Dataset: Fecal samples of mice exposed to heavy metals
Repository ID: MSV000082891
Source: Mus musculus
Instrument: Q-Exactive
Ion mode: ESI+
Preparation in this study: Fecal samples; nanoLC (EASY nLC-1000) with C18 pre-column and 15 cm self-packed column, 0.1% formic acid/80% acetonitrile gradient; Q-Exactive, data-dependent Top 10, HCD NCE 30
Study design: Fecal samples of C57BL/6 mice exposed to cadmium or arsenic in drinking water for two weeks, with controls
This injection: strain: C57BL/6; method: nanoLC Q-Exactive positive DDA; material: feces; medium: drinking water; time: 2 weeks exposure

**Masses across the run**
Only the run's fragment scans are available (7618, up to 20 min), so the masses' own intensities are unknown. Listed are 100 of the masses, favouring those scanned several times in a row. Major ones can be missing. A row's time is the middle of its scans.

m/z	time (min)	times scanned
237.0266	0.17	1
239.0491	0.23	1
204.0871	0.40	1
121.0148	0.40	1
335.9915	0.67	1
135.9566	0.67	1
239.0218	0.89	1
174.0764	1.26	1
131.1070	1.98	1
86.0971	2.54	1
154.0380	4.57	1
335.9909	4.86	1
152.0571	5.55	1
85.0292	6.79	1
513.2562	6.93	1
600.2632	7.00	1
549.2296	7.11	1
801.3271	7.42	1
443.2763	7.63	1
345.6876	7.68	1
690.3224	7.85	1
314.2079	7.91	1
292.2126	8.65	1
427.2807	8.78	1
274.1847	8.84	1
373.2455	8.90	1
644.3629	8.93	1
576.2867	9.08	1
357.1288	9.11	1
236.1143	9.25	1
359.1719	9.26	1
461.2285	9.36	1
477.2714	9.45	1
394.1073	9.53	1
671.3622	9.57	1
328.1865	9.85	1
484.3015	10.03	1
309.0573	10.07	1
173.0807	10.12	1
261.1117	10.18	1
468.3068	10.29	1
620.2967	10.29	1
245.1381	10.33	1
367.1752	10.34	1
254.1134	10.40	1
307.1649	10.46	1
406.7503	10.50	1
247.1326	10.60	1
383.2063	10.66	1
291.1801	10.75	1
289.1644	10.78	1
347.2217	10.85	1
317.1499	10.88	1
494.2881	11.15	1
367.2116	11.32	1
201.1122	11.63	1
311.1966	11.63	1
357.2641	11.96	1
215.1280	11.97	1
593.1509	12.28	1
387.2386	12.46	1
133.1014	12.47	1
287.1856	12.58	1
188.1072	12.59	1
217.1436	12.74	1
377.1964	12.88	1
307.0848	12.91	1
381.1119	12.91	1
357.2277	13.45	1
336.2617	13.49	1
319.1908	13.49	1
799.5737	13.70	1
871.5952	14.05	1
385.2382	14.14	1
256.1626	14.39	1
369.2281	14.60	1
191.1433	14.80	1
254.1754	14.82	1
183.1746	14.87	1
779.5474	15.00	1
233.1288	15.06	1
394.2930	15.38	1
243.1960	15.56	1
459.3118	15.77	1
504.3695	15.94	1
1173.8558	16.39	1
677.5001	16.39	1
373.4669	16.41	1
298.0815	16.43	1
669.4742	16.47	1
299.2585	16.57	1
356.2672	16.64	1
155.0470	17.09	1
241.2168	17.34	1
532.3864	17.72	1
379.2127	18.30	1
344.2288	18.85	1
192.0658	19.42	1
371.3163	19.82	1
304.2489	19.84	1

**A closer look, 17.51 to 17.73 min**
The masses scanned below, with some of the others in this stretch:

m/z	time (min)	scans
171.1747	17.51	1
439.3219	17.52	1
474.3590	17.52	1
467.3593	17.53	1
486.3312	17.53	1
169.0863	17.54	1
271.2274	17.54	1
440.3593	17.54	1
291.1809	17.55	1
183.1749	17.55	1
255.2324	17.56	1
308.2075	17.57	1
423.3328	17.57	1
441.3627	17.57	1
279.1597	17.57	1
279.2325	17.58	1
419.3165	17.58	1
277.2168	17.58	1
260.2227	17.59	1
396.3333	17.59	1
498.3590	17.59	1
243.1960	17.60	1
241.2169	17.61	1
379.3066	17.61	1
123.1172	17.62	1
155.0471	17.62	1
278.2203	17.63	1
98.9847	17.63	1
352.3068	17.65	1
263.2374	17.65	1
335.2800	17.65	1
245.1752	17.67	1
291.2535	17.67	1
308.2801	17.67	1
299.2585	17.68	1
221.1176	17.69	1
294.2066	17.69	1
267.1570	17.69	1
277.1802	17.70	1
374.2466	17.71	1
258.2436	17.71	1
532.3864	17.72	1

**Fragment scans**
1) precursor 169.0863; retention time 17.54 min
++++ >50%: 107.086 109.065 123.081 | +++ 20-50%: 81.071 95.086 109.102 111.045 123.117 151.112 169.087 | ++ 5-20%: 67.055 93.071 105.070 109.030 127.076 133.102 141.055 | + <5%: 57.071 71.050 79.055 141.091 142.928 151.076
Ion C9H13O3+, likely [M+H]+ of C9H12O3; structure open.
Assigned peaks: m/z 169.087 C9H13O3+ precursor; m/z 151.076 C9H11O2+ (H2O lost); m/z 141.091 C8H13O2+ (CO lost); m/z 141.055 C7H9O3+ (C2H4 lost); m/z 127.076 C7H11O2+ (C2H2O lost); m/z 123.081 C8H11O+ (CH2O2 lost); m/z 111.045 C6H7O2+ (C3H6O lost); m/z 109.065 C7H9O+ (C2H4O2 lost); m/z 109.030 C6H5O2+ (C3H8O lost); m/z 107.086 C8H11+ (CH2O3 lost); m/z 105.070 C8H9+ (CH2O2 + H2O lost); m/z 95.086 C7H11+ (C2H2O3 lost); m/z 93.071 C7H9+ (C2H4O3 lost); m/z 81.071 C6H9+ (C3H4O3 lost); m/z 79.055 C6H7+ (C3H6O3 lost); m/z 71.050 C4H7O+ (C5H6O2 lost); m/z 67.055 C5H7+; m/z 57.071 C4H9+

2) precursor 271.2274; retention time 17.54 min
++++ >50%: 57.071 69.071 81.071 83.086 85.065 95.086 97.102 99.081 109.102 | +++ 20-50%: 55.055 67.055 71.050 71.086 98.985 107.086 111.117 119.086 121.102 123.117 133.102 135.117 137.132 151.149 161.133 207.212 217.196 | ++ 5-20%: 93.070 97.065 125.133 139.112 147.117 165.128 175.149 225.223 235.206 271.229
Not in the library, but it fragments like FA 18:2;O offset by -26.0157 = -C2H2. Formula C16H30O3, [M+H]+. Most simply C2H2 fewer, position undetermined. Treat the relationship as a lead only.
Assigned peaks: m/z 271.229 C16H31O3+ precursor; m/z 235.206 C16H27O+ (2 H2O lost); m/z 217.196 C16H25+ (3 H2O lost); m/z 147.117 C11H15+; m/z 139.112 C9H15O+; m/z 137.132 C10H17+; m/z 135.117 C10H15+; m/z 133.102 C10H13+; m/z 123.117 C9H15+; m/z 121.102 C9H13+; m/z 119.086 C9H11+; m/z 111.117 C8H15+; m/z 109.102 C8H13+; m/z 107.086 C8H11+; m/z 99.081 C6H11O+; m/z 97.102 C7H13+; m/z 97.065 C6H9O+; m/z 95.086 C7H11+; m/z 93.070 C7H9+; m/z 85.065 C5H9O+; m/z 83.086 C6H11+; m/z 81.071 C6H9+; m/z 71.086 C5H11+; m/z 71.050 C4H7O+; m/z 69.071 C5H9+; m/z 67.055 C5H7+; m/z 57.071 C4H9+; m/z 55.055 C4H7+

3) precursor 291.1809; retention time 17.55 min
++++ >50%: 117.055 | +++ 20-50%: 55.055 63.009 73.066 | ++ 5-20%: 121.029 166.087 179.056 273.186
Ion C14H27O6+, likely [M+H]+ of C14H26O6; structure open.
Candidates for C14H26O6 [M+H]+, with the chance of each: CC(OC(=O)OC(C)(C)C)C(C)OC(=O)OC(C)(C)C, p=0.08; CC(C)COC(=O)OC(C)C(C)OC(=O)OCC(C)C, p=0.04; butan-2-yl 3-butan-2-yloxycarbonyloxybutan-2-yl carbonate, CCC(C)OC(=O)OC(C)C(C)OC(=O)OC(C)CC, p=0.04; none of these, p=0.84
Assigned peaks: m/z 179.056 C6H11O6+; m/z 121.029 C7H5O2+; m/z 117.055 C5H9O3+; m/z 73.066 C4H9O+; m/z 63.009 CH3O3+; m/z 55.055 C4H7+

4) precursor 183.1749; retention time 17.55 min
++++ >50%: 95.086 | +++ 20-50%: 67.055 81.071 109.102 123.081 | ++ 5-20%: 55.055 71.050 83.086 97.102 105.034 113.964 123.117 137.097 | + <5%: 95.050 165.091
Ion C12H23O+, likely [M+H]+ of C12H22O; structure open.
Assigned peaks: m/z 123.117 C9H15+ (C3H8O lost); m/z 109.102 C8H13+ (C4H10O lost); m/z 97.102 C7H13+ (C5H10O lost); m/z 95.086 C7H11+ (C5H12O lost); m/z 83.086 C6H11+; m/z 81.071 C6H9+; m/z 71.050 C4H7O+; m/z 67.055 C5H7+; m/z 55.055 C4H7+

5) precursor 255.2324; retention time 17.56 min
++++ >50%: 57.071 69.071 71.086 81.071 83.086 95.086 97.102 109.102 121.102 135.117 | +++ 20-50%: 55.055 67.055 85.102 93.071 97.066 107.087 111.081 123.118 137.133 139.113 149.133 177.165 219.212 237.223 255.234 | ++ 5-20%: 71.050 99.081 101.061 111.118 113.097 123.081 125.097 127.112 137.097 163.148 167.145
Composition C16H31O2+; not identified further.
Assigned peaks: m/z 255.234 C16H31O2+ precursor; m/z 237.223 C16H29O+ (H2O lost); m/z 219.212 C16H27+ (2 H2O lost); m/z 177.165 C13H21+; m/z 139.113 C9H15O+; m/z 137.133 C10H17+; m/z 137.097 C9H13O+; m/z 135.117 C10H15+; m/z 127.112 C8H15O+; m/z 125.097 C8H13O+; m/z 123.118 C9H15+; m/z 123.081 C8H11O+; m/z 121.102 C9H13+; m/z 113.097 C7H13O+; m/z 111.118 C8H15+; m/z 111.081 C7H11O+; m/z 109.102 C8H13+; m/z 107.087 C8H11+; m/z 101.061 C5H9O2+; m/z 99.081 C6H11O+; m/z 97.102 C7H13+; m/z 97.066 C6H9O+; m/z 95.086 C7H11+; m/z 93.071 C7H9+; m/z 85.102 C6H13+; m/z 83.086 C6H11+; m/z 81.071 C6H9+; m/z 71.086 C5H11+; m/z 71.050 C4H7O+; m/z 69.071 C5H9+; m/z 67.055 C5H7+; m/z 57.071 C4H9+; m/z 55.055 C4H7+

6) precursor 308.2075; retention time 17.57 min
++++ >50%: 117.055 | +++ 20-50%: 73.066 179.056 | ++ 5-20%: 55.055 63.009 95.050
Appears at about the same time as scan 3, and together they fit one molecule, C14H26O6, as [M+H]+ there and [M+NH4]+ here. The ion is then C14H30NO6+.
Candidates for C14H26O6 [M+NH4]+, with the chance of each: CC(OC(=O)OC(C)(C)C)C(C)OC(=O)OC(C)(C)C, p=0.11; CC(C)(C)OC(=O)OCCCCOC(=O)OC(C)(C)C (in silico), p=0.08; butan-2-yl 3-butan-2-yloxycarbonyloxybutan-2-yl carbonate, CCC(C)OC(=O)OC(C)C(C)OC(=O)OC(C)CC, p=0.04; none of these, p=0.77
Assigned peaks: m/z 179.056 C6H11O6+; m/z 117.055 C5H9O3+; m/z 95.050 C6H7O+; m/z 73.066 C4H9O+; m/z 63.009 CH3O3+; m/z 55.055 C4H7+

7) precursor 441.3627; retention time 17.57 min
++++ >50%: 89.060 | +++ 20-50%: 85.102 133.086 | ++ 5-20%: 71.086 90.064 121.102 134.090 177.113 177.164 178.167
Tentatively CCCCCCCCCCOCCOCCOCCOCCOCCOCCO or a related isomer (C22H46O7, [M+NH4]+). The selected precursor is its M+1 isotope peak.

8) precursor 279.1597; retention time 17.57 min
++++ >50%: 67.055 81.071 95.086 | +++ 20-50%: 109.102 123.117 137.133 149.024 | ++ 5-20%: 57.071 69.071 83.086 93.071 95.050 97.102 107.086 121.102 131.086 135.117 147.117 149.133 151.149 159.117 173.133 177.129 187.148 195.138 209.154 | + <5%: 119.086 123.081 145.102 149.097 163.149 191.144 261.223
Ion C16H23O4+, likely [M+H]+ of C16H22O4; structure open.
Assigned peaks: m/z 209.154 C13H21O2+ (C3H2O2 lost); m/z 195.138 C12H19O2+ (C4H4O2 lost); m/z 191.144 C13H19O+ (C3H4O3 lost); m/z 177.129 C12H17O+; m/z 173.133 C13H17+; m/z 163.149 C12H19+; m/z 159.117 C12H15+; m/z 151.149 C11H19+; m/z 149.133 C11H17+; m/z 149.097 C10H13O+; m/z 149.024 C8H5O3+; m/z 147.117 C11H15+; m/z 145.102 C11H13+; m/z 137.133 C10H17+; m/z 135.117 C10H15+; m/z 131.086 C10H11+; m/z 123.117 C9H15+; m/z 123.081 C8H11O+; m/z 121.102 C9H13+; m/z 119.086 C9H11+; m/z 109.102 C8H13+; m/z 107.086 C8H11+; m/z 97.102 C7H13+; m/z 95.086 C7H11+; m/z 95.050 C6H7O+; m/z 93.071 C7H9+; m/z 83.086 C6H11+; m/z 81.071 C6H9+; m/z 69.071 C5H9+; m/z 67.055 C5H7+; m/z 57.071 C4H9+

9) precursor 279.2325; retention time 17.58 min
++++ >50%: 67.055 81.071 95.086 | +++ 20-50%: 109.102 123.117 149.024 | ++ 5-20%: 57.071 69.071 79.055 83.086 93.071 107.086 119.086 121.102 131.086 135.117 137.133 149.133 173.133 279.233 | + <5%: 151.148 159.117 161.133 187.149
Composition C18H31O2+; not identified further.
Assigned peaks: m/z 279.233 C18H31O2+ precursor; m/z 161.133 C12H17+; m/z 151.148 C11H19+; m/z 149.133 C11H17+; m/z 137.133 C10H17+; m/z 135.117 C10H15+; m/z 131.086 C10H11+; m/z 123.117 C9H15+; m/z 121.102 C9H13+; m/z 119.086 C9H11+; m/z 109.102 C8H13+; m/z 107.086 C8H11+; m/z 95.086 C7H11+; m/z 93.071 C7H9+; m/z 83.086 C6H11+; m/z 81.071 C6H9+; m/z 79.055 C6H7+; m/z 69.071 C5H9+; m/z 67.055 C5H7+; m/z 57.071 C4H9+

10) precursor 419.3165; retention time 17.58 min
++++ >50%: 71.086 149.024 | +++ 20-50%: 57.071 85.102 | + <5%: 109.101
Ion C26H43O4+; neutral C26H42O4, RDBE 6; structure open.
Assigned peaks: m/z 149.024 C8H5O3+; m/z 109.101 C8H13+; m/z 85.102 C6H13+; m/z 71.086 C5H11+; m/z 57.071 C4H9+

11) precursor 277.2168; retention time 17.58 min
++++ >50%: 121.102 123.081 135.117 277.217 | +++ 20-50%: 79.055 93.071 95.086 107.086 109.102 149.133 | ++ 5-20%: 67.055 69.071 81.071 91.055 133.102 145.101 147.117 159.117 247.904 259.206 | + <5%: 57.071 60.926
Composition C18H29O2+; not identified further.
Assigned peaks: m/z 277.217 C18H29O2+ precursor; m/z 259.206 C18H27O+ (H2O lost); m/z 159.117 C12H15+; m/z 149.133 C11H17+; m/z 147.117 C11H15+; m/z 145.101 C11H13+; m/z 135.117 C10H15+; m/z 133.102 C10H13+; m/z 123.081 C8H11O+; m/z 121.102 C9H13+; m/z 109.102 C8H13+; m/z 107.086 C8H11+; m/z 95.086 C7H11+; m/z 93.071 C7H9+; m/z 91.055 C7H7+; m/z 81.071 C6H9+; m/z 79.055 C6H7+; m/z 69.071 C5H9+; m/z 67.055 C5H7+; m/z 57.071 C4H9+

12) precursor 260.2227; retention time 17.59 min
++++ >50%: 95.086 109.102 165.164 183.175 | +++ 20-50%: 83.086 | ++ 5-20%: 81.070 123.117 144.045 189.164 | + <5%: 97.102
Composition C14H30NO3+; not identified further.
Assigned peaks: m/z 189.164 C14H21+; m/z 183.175 C12H23O+ (C2H7NO2 lost); m/z 165.164 C12H21+; m/z 123.117 C9H15+; m/z 109.102 C8H13+; m/z 97.102 C7H13+; m/z 95.086 C7H11+; m/z 83.086 C6H11+; m/z 81.070 C6H9+

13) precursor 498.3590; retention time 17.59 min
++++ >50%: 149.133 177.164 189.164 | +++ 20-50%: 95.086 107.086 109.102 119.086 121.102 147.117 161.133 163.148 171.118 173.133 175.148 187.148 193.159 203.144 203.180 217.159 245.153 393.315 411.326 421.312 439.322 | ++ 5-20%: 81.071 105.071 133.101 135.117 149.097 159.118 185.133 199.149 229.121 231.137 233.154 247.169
Ion formula probably C31H48NO4+.
Assigned peaks: m/z 439.322 C29H43O3+ (C2H5NO lost); m/z 421.312 C29H41O2+ (C2H7NO2 lost); m/z 411.326 C28H43O2+ (C3H5NO2 lost); m/z 393.315 C28H41O+; m/z 233.154 C15H21O2+; m/z 217.159 C15H21O+; m/z 203.180 C15H23+; m/z 203.144 C14H19O+; m/z 199.149 C15H19+; m/z 189.164 C14H21+; m/z 187.148 C14H19+; m/z 185.133 C14H17+; m/z 177.164 C13H21+; m/z 175.148 C13H19+; m/z 173.133 C13H17+; m/z 171.118 C13H15+; m/z 163.148 C12H19+; m/z 161.133 C12H17+; m/z 159.118 C12H15+; m/z 149.133 C11H17+; m/z 149.097 C10H13O+; m/z 147.117 C11H15+; m/z 135.117 C10H15+; m/z 133.101 C10H13+; m/z 121.102 C9H13+; m/z 119.086 C9H11+; m/z 109.102 C8H13+; m/z 107.086 C8H11+; m/z 105.071 C8H9+; m/z 95.086 C7H11+; m/z 81.071 C6H9+

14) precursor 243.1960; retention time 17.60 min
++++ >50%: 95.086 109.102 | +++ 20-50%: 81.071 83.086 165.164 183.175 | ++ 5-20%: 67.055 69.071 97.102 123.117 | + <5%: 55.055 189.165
Composition C14H27O3+; not identified further.
Candidates for C14H26O3 [M+H]+, with the chance of each: [(Z)-12-hydroxydodec-9-enyl] acetate, CC(=O)OCCCCCCCCC=CCCO, p=0.15; none of these, p=0.85
Assigned peaks: m/z 189.165 C14H21+ (3 H2O lost); m/z 183.175 C12H23O+ (C2H4O2 lost); m/z 165.164 C12H21+ (C2H6O3 lost); m/z 123.117 C9H15+; m/z 109.102 C8H13+; m/z 97.102 C7H13+; m/z 95.086 C7H11+; m/z 83.086 C6H11+; m/z 81.071 C6H9+; m/z 69.071 C5H9+; m/z 67.055 C5H7+; m/z 55.055 C4H7+

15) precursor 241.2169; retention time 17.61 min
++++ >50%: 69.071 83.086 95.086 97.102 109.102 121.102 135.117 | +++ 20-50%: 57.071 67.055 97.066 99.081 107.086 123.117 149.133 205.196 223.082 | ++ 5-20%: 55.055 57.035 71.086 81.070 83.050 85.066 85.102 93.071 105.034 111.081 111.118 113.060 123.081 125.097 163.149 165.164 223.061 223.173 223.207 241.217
Composition C15H29O2+; not identified further.
Assigned peaks: m/z 241.217 C15H29O2+ precursor; m/z 223.207 C15H27O+ (H2O lost); m/z 205.196 C15H25+ (2 H2O lost); m/z 165.164 C12H21+ (C3H8O2 lost); m/z 163.149 C12H19+; m/z 125.097 C8H13O+; m/z 123.117 C9H15+; m/z 123.081 C8H11O+; m/z 121.102 C9H13+; m/z 113.060 C6H9O2+; m/z 111.118 C8H15+; m/z 111.081 C7H11O+; m/z 109.102 C8H13+; m/z 107.086 C8H11+; m/z 99.081 C6H11O+; m/z 97.102 C7H13+; m/z 97.066 C6H9O+; m/z 95.086 C7H11+; m/z 93.071 C7H9+; m/z 85.102 C6H13+; m/z 85.066 C5H9O+; m/z 83.086 C6H11+; m/z 83.050 C5H7O+; m/z 81.070 C6H9+; m/z 71.086 C5H11+; m/z 69.071 C5H9+; m/z 67.055 C5H7+; m/z 57.071 C4H9+; m/z 57.035 C3H5O+; m/z 55.055 C4H7+

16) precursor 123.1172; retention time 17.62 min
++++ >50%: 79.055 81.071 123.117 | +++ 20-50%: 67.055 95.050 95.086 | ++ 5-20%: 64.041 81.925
Composition C9H15+; not identified further.
Assigned peaks: m/z 123.117 C9H15+ precursor; m/z 95.086 C7H11+ (C2H4 lost); m/z 81.071 C6H9+ (C3H6 lost); m/z 79.055 C6H7+ (C3H8 lost); m/z 67.055 C5H7+ (C4H8 lost)

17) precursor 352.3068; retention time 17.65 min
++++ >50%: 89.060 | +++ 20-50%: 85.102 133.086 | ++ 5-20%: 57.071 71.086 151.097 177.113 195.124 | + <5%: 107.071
Ion C18H42NO5+, likely [M+NH4]+ of C18H38O5; structure open.
Candidates for C18H38O5 [M+NH4]+, with the chance of each: 2-[2-[2-(2-decoxyethoxy)ethoxy]ethoxy]ethanol, CCCCCCCCCCOCCOCCOCCOCCO, p=0.32; 2-[2-[2-[2-(8-methylnonoxy)ethoxy]ethoxy]ethoxy]ethanol, CC(C)CCCCCCCOCCOCCOCCOCCO, p=0.05; none of these, p=0.63
Assigned peaks: m/z 195.124 C8H19O5+; m/z 151.097 C6H15O4+; m/z 107.071 C4H11O3+; m/z 85.102 C6H13+; m/z 71.086 C5H11+; m/z 57.071 C4H9+

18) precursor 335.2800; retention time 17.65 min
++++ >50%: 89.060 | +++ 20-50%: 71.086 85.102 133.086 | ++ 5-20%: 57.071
Comes out with scan 17, and together they fit one molecule, C18H38O5, as [M+NH4]+ there and [M+H]+ here. Tentatively 2-[2-[2-(2-decoxyethoxy)ethoxy]ethoxy]ethanol, CCCCCCCCCCOCCOCCOCCOCCO or a related isomer (C18H38O5, [M+H]+).
Assigned peaks: m/z 85.102 C6H13+; m/z 71.086 C5H11+; m/z 57.071 C4H9+

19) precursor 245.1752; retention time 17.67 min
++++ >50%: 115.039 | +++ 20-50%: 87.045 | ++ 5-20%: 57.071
Ion C13H25O4+, likely [M+H]+ of C13H24O4; structure open.
Assigned peaks: m/z 115.039 C5H7O3+; m/z 87.045 C4H7O2+; m/z 57.071 C4H9+

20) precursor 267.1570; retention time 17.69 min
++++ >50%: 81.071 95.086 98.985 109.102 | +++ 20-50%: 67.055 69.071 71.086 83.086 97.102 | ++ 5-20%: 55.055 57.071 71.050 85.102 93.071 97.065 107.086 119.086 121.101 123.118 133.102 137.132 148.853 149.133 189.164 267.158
Composition C13H24NaO4+; not identified further. This ion alone may not settle the call.
Assigned peaks: m/z 267.158 C13H24NaO4+ precursor; m/z 149.133 C11H17+; m/z 137.132 C10H17+; m/z 133.102 C10H13+; m/z 123.118 C9H15+; m/z 121.101 C9H13+; m/z 119.086 C9H11+; m/z 109.102 C8H13+; m/z 107.086 C8H11+; m/z 97.102 C7H13+; m/z 97.065 C6H9O+; m/z 95.086 C7H11+; m/z 93.071 C7H9+; m/z 85.102 C6H13+; m/z 83.086 C6H11+; m/z 81.071 C6H9+; m/z 71.086 C5H11+; m/z 71.050 C4H7O+; m/z 69.071 C5H9+; m/z 67.055 C5H7+; m/z 57.071 C4H9+; m/z 55.055 C4H7+

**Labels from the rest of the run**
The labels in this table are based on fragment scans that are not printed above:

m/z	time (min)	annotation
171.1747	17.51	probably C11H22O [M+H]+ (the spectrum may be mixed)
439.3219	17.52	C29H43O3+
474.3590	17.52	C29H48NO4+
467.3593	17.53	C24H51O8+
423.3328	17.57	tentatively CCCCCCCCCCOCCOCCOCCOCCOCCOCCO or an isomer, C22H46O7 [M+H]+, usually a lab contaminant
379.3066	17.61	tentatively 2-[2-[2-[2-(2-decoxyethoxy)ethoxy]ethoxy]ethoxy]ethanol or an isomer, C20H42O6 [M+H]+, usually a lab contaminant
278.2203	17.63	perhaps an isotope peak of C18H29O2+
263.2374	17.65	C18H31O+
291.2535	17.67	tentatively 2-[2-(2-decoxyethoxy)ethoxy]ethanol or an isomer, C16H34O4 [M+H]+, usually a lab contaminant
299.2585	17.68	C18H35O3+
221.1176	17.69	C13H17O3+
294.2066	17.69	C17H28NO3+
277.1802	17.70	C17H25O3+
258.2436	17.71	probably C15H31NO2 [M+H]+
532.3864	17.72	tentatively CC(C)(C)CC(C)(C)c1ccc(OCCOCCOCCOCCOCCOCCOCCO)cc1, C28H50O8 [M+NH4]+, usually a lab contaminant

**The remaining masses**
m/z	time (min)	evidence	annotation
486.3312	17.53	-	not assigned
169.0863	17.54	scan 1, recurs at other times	probably C9H12O3 [M+H]+ (perhaps background, or a peak's tail)
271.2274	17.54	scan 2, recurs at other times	probably C16H30O3 [M+H]+ (perhaps background, or a peak's tail)
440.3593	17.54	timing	probably [M+NH4]+ of the molecule that gives 423.3328 (tentatively CCCCCCCCCCOCCOCCOCCOCCOCCOCCO or an isomer), usually a lab contaminant
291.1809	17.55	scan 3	probably C14H26O6 [M+H]+
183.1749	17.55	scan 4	probably C12H22O [M+H]+
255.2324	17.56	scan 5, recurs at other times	C16H31O2+ (perhaps background, or a peak's tail)
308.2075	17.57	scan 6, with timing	probably [M+NH4]+ of the molecule that gives 291.1809 (C14H26O6)
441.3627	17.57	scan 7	perhaps an isotope peak of C22H50NO7+
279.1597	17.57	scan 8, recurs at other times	probably C16H22O4 [M+H]+ (perhaps background, or a peak's tail)
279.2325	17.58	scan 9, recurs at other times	C18H31O2+ (perhaps background, or a peak's tail)
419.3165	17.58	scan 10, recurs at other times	C26H43O4+ (perhaps background, or a peak's tail)
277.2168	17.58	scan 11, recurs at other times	C18H29O2+ (perhaps background, or a peak's tail)
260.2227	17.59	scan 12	C14H30NO3+
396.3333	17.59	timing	probably [M+NH4]+ of the molecule that gives 379.3066 (C20H42O6), usually a lab contaminant
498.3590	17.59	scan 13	tentatively C31H48NO4+
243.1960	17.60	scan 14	C14H27O3+
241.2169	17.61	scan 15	C15H29O2+
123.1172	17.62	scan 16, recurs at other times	C9H15+ (perhaps background, or a peak's tail)
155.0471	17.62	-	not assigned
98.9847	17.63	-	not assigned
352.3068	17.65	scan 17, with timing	probably [M+NH4]+ of the molecule that gives 335.2800 (C18H38O5), usually a lab contaminant
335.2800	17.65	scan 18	tentatively 2-[2-[2-(2-decoxyethoxy)ethoxy]ethoxy]ethanol or an isomer, C18H38O5 [M+H]+, usually a lab contaminant
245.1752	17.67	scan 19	probably C13H24O4 [M+H]+
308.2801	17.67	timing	probably [M+NH4]+ of the molecule that gives 291.2535 (tentatively 2-[2-(2-decoxyethoxy)ethoxy]ethanol or an isomer), usually a lab contaminant
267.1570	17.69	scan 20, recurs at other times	probably C13H24NaO4+ (perhaps background, or a peak's tail)
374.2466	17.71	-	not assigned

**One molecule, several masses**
- At 17.55 min, 2 masses probably come from one molecule, C14H26O6: 291.1809 [M+H]+ and 308.2075 [M+NH4]+.
- At 17.57 min, 2 masses probably come from one molecule, tentatively CCCCCCCCCCOCCOCCOCCOCCOCCOCCO or an isomer (C22H46O7), usually a lab contaminant: 423.3328 [M+H]+ and 440.3593 [M+NH4]+.
- At 17.61 min, 2 masses probably come from one molecule, tentatively 2-[2-[2-[2-(2-decoxyethoxy)ethoxy]ethoxy]ethoxy]ethanol or an isomer (C20H42O6), usually a lab contaminant: 379.3066 [M+H]+ and 396.3333 [M+NH4]+.
- At 17.65 min, 2 masses probably come from one molecule, tentatively 2-[2-[2-(2-decoxyethoxy)ethoxy]ethoxy]ethanol or an isomer (C18H38O5), usually a lab contaminant: 335.2800 [M+H]+ and 352.3068 [M+NH4]+.
- At 17.67 min, 2 masses probably come from one molecule, tentatively 2-[2-(2-decoxyethoxy)ethoxy]ethanol or an isomer (C16H34O4), usually a lab contaminant: 291.2535 [M+H]+ and 308.2801 [M+NH4]+.